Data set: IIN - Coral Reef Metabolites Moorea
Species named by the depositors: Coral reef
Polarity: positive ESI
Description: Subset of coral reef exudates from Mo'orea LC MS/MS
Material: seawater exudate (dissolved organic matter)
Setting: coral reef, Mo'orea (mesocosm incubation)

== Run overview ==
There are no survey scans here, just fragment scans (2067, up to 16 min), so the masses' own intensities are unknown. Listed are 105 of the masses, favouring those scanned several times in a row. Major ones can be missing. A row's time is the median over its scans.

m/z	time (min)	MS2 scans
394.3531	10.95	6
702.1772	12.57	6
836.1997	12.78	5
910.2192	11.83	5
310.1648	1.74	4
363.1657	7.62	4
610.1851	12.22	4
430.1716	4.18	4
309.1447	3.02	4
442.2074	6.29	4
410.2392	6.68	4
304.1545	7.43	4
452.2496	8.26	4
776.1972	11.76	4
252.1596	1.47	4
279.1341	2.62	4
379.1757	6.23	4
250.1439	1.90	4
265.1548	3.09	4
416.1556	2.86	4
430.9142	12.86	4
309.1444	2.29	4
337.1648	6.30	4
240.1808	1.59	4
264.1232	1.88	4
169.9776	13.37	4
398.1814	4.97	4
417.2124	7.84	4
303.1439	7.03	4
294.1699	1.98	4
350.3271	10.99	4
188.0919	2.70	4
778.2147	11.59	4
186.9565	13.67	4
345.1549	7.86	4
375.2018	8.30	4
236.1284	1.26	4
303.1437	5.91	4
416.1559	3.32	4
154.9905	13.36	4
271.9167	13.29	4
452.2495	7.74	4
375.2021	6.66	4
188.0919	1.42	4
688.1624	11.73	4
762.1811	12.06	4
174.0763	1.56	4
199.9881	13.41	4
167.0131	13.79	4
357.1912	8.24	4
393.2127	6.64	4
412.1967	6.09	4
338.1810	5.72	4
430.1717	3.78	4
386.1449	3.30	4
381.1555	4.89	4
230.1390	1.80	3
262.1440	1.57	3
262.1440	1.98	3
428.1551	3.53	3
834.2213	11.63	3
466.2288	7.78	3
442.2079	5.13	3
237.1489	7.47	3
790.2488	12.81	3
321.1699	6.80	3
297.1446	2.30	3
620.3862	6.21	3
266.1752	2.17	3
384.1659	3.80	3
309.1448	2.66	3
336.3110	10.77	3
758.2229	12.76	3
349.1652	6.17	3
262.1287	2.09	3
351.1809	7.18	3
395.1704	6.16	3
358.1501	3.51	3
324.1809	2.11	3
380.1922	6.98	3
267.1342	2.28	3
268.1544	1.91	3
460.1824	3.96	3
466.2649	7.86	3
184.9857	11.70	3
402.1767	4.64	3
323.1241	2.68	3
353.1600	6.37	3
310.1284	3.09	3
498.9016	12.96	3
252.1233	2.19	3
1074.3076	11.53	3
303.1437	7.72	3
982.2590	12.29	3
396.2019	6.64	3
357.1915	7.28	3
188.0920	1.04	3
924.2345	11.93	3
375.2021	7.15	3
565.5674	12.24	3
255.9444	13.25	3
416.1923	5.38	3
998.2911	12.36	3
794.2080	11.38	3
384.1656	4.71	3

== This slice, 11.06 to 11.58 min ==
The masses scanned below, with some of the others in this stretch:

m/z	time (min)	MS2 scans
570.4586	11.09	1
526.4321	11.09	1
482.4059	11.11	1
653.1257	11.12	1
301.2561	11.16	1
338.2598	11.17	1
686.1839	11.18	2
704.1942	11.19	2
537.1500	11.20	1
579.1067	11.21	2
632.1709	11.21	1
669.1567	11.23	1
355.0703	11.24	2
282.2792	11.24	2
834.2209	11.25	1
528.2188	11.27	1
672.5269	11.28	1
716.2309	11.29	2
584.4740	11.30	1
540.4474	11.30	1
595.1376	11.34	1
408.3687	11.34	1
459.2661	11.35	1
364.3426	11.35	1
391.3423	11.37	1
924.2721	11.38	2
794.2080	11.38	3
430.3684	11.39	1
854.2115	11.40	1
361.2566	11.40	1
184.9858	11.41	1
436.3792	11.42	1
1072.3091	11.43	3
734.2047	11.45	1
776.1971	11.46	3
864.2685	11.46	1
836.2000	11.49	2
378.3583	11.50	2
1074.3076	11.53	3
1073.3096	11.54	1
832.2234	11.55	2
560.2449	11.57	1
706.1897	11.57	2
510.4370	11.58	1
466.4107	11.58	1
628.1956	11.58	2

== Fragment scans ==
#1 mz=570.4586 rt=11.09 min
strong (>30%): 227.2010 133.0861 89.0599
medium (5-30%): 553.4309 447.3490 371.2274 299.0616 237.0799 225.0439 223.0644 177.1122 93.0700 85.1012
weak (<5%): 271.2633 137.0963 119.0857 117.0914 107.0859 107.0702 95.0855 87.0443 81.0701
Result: Ion C29H64NO9+, likely [M+NH4]+ of C29H60O9; structure open. Confidence 0.86. Likely class: Organooxygen compounds. This scan alone may not settle the call.
Peak formulas, by exact mass:
  81.0701: C6H9+
  85.1012: C6H13+
  87.0443: C4H7O2+
  89.0599: C4H9O2+
  93.0700: C7H9+
  95.0855: C7H11+
  119.0857: C9H11+
  133.0861: C6H13O3+
  137.0963: C9H13O+
  177.1122: C8H17O4+
  227.2010: C14H27O2+
  271.2633: C17H35O2+
  371.2274: C16H35O9+
  553.4309: C29H61O9+ loss of NH3
Candidates for C29H60O9 [M+NH4]+, with the chance of each:
  CCCCCCCCCCCCCOCCOCCOCCOCCOCCOCCOCCOCCO, p=19%
  CCCCCCCCCCCCOCCOCCOCCOCCOCCOCCOCCOCCOC, p=3%
  CC(C)CCCCCCCCCCOCCOCCOCCOCCOCCOCCOCCOCCO, p=3%
  other, p=75%

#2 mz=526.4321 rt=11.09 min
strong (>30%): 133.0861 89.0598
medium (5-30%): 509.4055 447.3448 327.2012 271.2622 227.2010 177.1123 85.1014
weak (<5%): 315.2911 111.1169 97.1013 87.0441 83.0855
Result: Ion C27H60NO8+, likely [M+NH4]+ of C27H56O8; structure open. Confidence 0.94. Likely class: Organooxygen compounds.
Peak formulas, by exact mass:
  85.1014: C6H13+
  87.0441: C4H7O2+
  97.1013: C7H13+
  227.2010: C14H27O2+
  327.2012: C14H31O8+
  509.4055: C27H57O8+ loss of NH3
Candidates for C27H56O8 [M+NH4]+, with the chance of each:
  CCCCCCCCCCCCCOCCOCCOCCOCCOCCOCCOCCO, p=45%
  CC(C)CCCCCCCCCCOCCOCCOCCOCCOCCOCCOCCO, p=6%
  other, p=49%

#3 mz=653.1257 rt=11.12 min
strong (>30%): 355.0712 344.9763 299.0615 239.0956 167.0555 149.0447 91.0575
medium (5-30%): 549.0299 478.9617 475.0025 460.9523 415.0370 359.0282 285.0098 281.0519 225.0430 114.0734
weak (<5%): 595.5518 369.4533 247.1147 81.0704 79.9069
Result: Likely siloxane background ion. Confidence 0.95.

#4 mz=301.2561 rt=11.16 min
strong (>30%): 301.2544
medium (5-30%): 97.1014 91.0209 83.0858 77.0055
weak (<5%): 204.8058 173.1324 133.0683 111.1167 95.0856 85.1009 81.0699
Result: Tentative formulas, best first: C18H37OS+, score 0.29. Low-mass fragments fit 111.1167 C8H15+, 97.1014 C7H13+, 95.0856 C7H11+, 85.1009 C6H13+, 83.0858 C6H11+, 81.0699 C6H9+.

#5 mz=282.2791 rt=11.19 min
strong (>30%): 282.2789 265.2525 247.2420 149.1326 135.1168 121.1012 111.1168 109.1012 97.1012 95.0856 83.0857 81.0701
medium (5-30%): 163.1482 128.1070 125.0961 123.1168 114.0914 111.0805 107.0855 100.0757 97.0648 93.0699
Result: Ion formula C18H36NO+; adduct and structure open. Confidence 1.00. Likely class: Fatty Acyls.
Peak formulas, by exact mass:
  81.0701: C6H9+
  83.0857: C6H11+
  93.0699: C7H9+
  95.0856: C7H11+
  97.0648: C6H9O+
  97.1012: C7H13+
  100.0757: C5H10NO+
  107.0855: C8H11+
  109.1012: C8H13+
  111.0805: C7H11O+
  111.1168: C8H15+
  114.0914: C6H12NO+
  121.1012: C9H13+
  123.1168: C9H15+
  125.0961: C8H13O+
  128.1070: C7H14NO+
  135.1168: C10H15+
  149.1326: C11H17+
  247.2420: C18H31+ loss of H2O + NH3
  265.2525: C18H33O+ loss of NH3
  282.2789: precursor

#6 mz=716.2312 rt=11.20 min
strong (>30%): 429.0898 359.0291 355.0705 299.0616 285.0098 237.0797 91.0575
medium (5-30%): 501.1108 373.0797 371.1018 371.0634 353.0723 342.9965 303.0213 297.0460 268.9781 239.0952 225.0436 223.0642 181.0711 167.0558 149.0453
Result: Likely siloxane background ion. Confidence 0.95.

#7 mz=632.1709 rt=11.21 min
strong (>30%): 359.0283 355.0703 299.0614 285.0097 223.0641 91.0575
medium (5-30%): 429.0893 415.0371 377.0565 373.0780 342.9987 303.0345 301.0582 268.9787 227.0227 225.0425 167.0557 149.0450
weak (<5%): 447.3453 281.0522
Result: Likely siloxane background ion. Confidence 0.95.

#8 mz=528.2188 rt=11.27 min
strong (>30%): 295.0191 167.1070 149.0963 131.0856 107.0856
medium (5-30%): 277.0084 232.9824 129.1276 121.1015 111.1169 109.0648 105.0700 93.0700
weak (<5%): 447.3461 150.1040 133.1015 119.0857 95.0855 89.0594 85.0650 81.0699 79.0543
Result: Tentative formulas, best first: C23H34N3O11+, score 0.18. Low-mass fragments fit 167.1070 C10H15O2+, 149.0963 C10H13O+, 131.0856 C10H11+, 129.1276 C8H17O+, 121.1015 C9H13+, 111.1169 C8H15+, 109.0648 C7H9O+, 107.0856 C8H11+, 105.0700 C8H9+, 93.0700 C7H9+.

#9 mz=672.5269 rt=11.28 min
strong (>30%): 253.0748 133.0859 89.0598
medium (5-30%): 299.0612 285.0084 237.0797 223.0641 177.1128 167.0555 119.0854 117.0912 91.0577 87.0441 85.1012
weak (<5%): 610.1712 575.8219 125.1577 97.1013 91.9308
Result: Tentatively CCCCCCCCCCCCCCOCCOCCOCCOCCOCCOCCOCCOCCOCCOCCO or a related isomer (C34H70O11, [M+NH4]+). Confidence 0.61. Likely class: Organooxygen compounds.
Peak formulas, by exact mass:
  85.1012: C6H13+
  87.0441: C4H7O2+
  89.0598: C4H9O2+
  97.1013: C7H13+
  117.0912: C6H13O2+
  119.0854: C9H11+
  133.0859: C6H13O3+
  167.0555: C5H11O6+
  177.1128: C8H17O4+

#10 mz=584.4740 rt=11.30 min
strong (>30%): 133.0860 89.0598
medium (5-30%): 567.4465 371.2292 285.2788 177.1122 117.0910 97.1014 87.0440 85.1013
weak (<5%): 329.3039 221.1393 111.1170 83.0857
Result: Tentatively CCCCCCCCCCCCCCOCCOCCOCCOCCOCCOCCOCCOCCO or a related isomer (C30H62O9, [M+NH4]+). Confidence 0.65.
Peak formulas, by exact mass:
  85.1013: C6H13+
  87.0440: C4H7O2+
  89.0598: C4H9O2+
  97.1014: C7H13+
  117.0910: C6H13O2+
  133.0860: C6H13O3+
  177.1122: C8H17O4+
  285.2788: C18H37O2+
  371.2292: C16H35O9+
  567.4465: C30H63O9+ loss of NH3

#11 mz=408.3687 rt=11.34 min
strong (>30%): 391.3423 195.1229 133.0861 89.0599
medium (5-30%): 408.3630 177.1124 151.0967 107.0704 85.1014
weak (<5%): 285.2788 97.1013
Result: Tentatively 2-[2-[2-(2-tetradecoxyethoxy)ethoxy]ethoxy]ethanol, CCCCCCCCCCCCCCOCCOCCOCCOCCO or a related isomer (C22H46O5, [M+NH4]+). Confidence 0.69. Likely class: Organooxygen compounds.
Peak formulas, by exact mass:
  85.1014: C6H13+
  107.0704: C4H11O3+
  151.0967: C6H15O4+
  195.1229: C8H19O5+
  391.3423: C22H47O5+ loss of NH3

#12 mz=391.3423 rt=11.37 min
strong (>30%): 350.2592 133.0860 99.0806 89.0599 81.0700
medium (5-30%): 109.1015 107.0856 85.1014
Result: Appears at about the same time as scan 11, and the two masses fit one molecule, C22H46O5, as [M+NH4]+ there and [M+H]+ here. That would make the ion C22H47O5+.
Peak formulas, by exact mass:
  81.0700: C6H9+
  85.1014: C6H13+
  99.0806: C6H11O+
  107.0856: C8H11+
  109.1015: C8H13+

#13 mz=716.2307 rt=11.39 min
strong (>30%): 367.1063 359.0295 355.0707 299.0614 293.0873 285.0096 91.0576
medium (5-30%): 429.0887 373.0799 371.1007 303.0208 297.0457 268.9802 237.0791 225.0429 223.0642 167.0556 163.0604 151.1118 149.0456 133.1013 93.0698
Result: Likely siloxane background ion. Confidence 0.95.

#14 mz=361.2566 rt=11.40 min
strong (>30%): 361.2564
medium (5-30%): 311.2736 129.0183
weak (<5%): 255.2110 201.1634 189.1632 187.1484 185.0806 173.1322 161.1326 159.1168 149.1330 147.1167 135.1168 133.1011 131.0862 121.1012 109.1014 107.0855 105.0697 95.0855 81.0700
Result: Low-mass fragments fit 173.1322 C13H17+, 161.1326 C12H17+, 159.1168 C12H15+, 149.1330 C11H17+, 147.1167 C11H15+, 135.1168 C10H15+, 133.1011 C10H13+, 131.0862 C10H11+, 129.0183 C5H5O4+, 121.1012 C9H13+, 109.1014 C8H13+, 107.0855 C8H11+, 105.0697 C8H9+, 95.0855 C7H11+, 81.0700 C6H9+.

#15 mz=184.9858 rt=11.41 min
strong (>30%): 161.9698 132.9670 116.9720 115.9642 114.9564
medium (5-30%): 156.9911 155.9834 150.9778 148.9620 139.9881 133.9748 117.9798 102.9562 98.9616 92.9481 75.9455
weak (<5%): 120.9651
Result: Likely inorganic or metal-containing ion. Confidence 0.80.

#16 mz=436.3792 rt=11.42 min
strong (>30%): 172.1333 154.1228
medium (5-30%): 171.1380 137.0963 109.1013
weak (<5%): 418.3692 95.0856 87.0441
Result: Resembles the [M+H]+ spectrum of FA 18:1 amide of gamma-aminobutyric acid (m/z 368.3159); the precursor differs by +C5H8. 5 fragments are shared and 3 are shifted. Likely C27H49NO3, observed as [M+H]+. The scaffold is a hypothesis.
Peak formulas, by exact mass:
  87.0441: C4H7O2+
  95.0856: C7H11+
  109.1013: C8H13+
  137.0963: C9H13O+
  154.1228: C9H16NO+
  172.1333: C9H18NO2+

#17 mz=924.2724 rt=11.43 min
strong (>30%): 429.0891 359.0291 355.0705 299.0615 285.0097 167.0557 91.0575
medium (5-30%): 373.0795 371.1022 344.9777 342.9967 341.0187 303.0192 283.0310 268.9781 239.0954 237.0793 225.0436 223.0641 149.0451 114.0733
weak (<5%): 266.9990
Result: Likely siloxane background ion. Confidence 0.95.

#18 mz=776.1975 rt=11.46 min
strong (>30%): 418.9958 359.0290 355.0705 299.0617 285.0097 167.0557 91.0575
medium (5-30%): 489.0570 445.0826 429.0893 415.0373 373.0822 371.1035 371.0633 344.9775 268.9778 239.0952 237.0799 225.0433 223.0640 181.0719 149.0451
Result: Likely siloxane background ion. Confidence 0.95.

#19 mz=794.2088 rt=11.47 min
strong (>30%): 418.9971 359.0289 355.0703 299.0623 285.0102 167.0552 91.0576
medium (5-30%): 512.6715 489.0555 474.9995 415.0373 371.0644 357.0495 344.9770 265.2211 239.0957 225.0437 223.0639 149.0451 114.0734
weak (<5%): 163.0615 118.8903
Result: Likely siloxane background ion. Confidence 0.95.

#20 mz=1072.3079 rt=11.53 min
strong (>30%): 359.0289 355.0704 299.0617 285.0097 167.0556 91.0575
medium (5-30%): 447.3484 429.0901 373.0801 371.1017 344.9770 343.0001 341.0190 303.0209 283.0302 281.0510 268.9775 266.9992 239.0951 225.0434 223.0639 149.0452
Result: Likely siloxane background ion. Confidence 0.95.

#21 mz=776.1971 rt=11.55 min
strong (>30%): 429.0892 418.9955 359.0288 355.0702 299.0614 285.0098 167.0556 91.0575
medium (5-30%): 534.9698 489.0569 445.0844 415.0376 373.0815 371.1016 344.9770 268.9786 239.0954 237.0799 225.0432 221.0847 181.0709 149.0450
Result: Likely siloxane background ion. Confidence 0.95.

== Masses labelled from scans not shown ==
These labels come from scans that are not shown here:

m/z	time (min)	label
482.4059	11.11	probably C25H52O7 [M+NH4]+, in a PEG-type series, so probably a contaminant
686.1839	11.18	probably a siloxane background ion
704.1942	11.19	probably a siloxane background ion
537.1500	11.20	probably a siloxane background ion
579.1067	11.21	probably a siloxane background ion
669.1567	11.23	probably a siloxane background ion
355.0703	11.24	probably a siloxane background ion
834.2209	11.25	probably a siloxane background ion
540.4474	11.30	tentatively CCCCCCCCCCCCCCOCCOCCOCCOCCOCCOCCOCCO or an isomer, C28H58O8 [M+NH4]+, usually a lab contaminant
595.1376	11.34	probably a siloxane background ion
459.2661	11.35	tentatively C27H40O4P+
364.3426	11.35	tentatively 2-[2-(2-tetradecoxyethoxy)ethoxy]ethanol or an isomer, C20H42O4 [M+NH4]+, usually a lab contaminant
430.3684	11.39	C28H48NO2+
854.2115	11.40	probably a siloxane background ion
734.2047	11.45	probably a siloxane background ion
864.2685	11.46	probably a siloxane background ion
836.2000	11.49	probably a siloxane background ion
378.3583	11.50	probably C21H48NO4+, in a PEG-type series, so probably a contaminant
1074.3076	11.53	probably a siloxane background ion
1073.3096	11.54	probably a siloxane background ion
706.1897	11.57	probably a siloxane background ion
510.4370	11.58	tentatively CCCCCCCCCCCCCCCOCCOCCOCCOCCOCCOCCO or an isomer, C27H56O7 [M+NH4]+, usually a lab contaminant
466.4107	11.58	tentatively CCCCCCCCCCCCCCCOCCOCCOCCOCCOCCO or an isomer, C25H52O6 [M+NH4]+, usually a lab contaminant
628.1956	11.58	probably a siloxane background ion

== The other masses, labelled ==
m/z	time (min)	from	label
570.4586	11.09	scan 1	probably C29H60O9 [M+NH4]+, in a PEG-type series, so probably a contaminant
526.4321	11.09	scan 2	probably C27H56O8 [M+NH4]+, in a PEG-type series, so probably a contaminant
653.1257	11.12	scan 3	probably a siloxane background ion
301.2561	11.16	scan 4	unknown
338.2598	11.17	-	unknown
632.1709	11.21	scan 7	probably a siloxane background ion
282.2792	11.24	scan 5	C18H36NO+
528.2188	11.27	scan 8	unknown
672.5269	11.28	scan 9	tentatively CCCCCCCCCCCCCCOCCOCCOCCOCCOCCOCCOCCOCCOCCOCCO or an isomer, C34H70O11 [M+NH4]+, usually a lab contaminant
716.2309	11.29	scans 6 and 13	probably a siloxane background ion
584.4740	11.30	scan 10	tentatively CCCCCCCCCCCCCCOCCOCCOCCOCCOCCOCCOCCOCCO or an isomer, C30H62O9 [M+NH4]+, usually a lab contaminant
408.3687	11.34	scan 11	tentatively 2-[2-[2-(2-tetradecoxyethoxy)ethoxy]ethoxy]ethanol or an isomer, C22H46O5 [M+NH4]+, usually a lab contaminant
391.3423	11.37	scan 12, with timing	probably [M+H]+ of the molecule that gives 408.3687 (C22H46O5), usually a lab contaminant
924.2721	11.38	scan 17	probably a siloxane background ion
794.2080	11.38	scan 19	probably a siloxane background ion
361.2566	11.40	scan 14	unknown
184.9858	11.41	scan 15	probably an inorganic or metal-containing ion
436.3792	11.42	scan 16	probably C27H49NO3 [M+H]+
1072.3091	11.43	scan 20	probably a siloxane background ion
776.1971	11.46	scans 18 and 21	probably a siloxane background ion
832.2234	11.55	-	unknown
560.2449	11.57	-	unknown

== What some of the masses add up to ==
- At 11.34 min, 2 masses probably come from one molecule, tentatively 2-[2-[2-(2-tetradecoxyethoxy)ethoxy]ethoxy]ethanol or an isomer (C22H46O5), usually a lab contaminant: 408.3687 [M+NH4]+ and 391.3423 [M+H]+.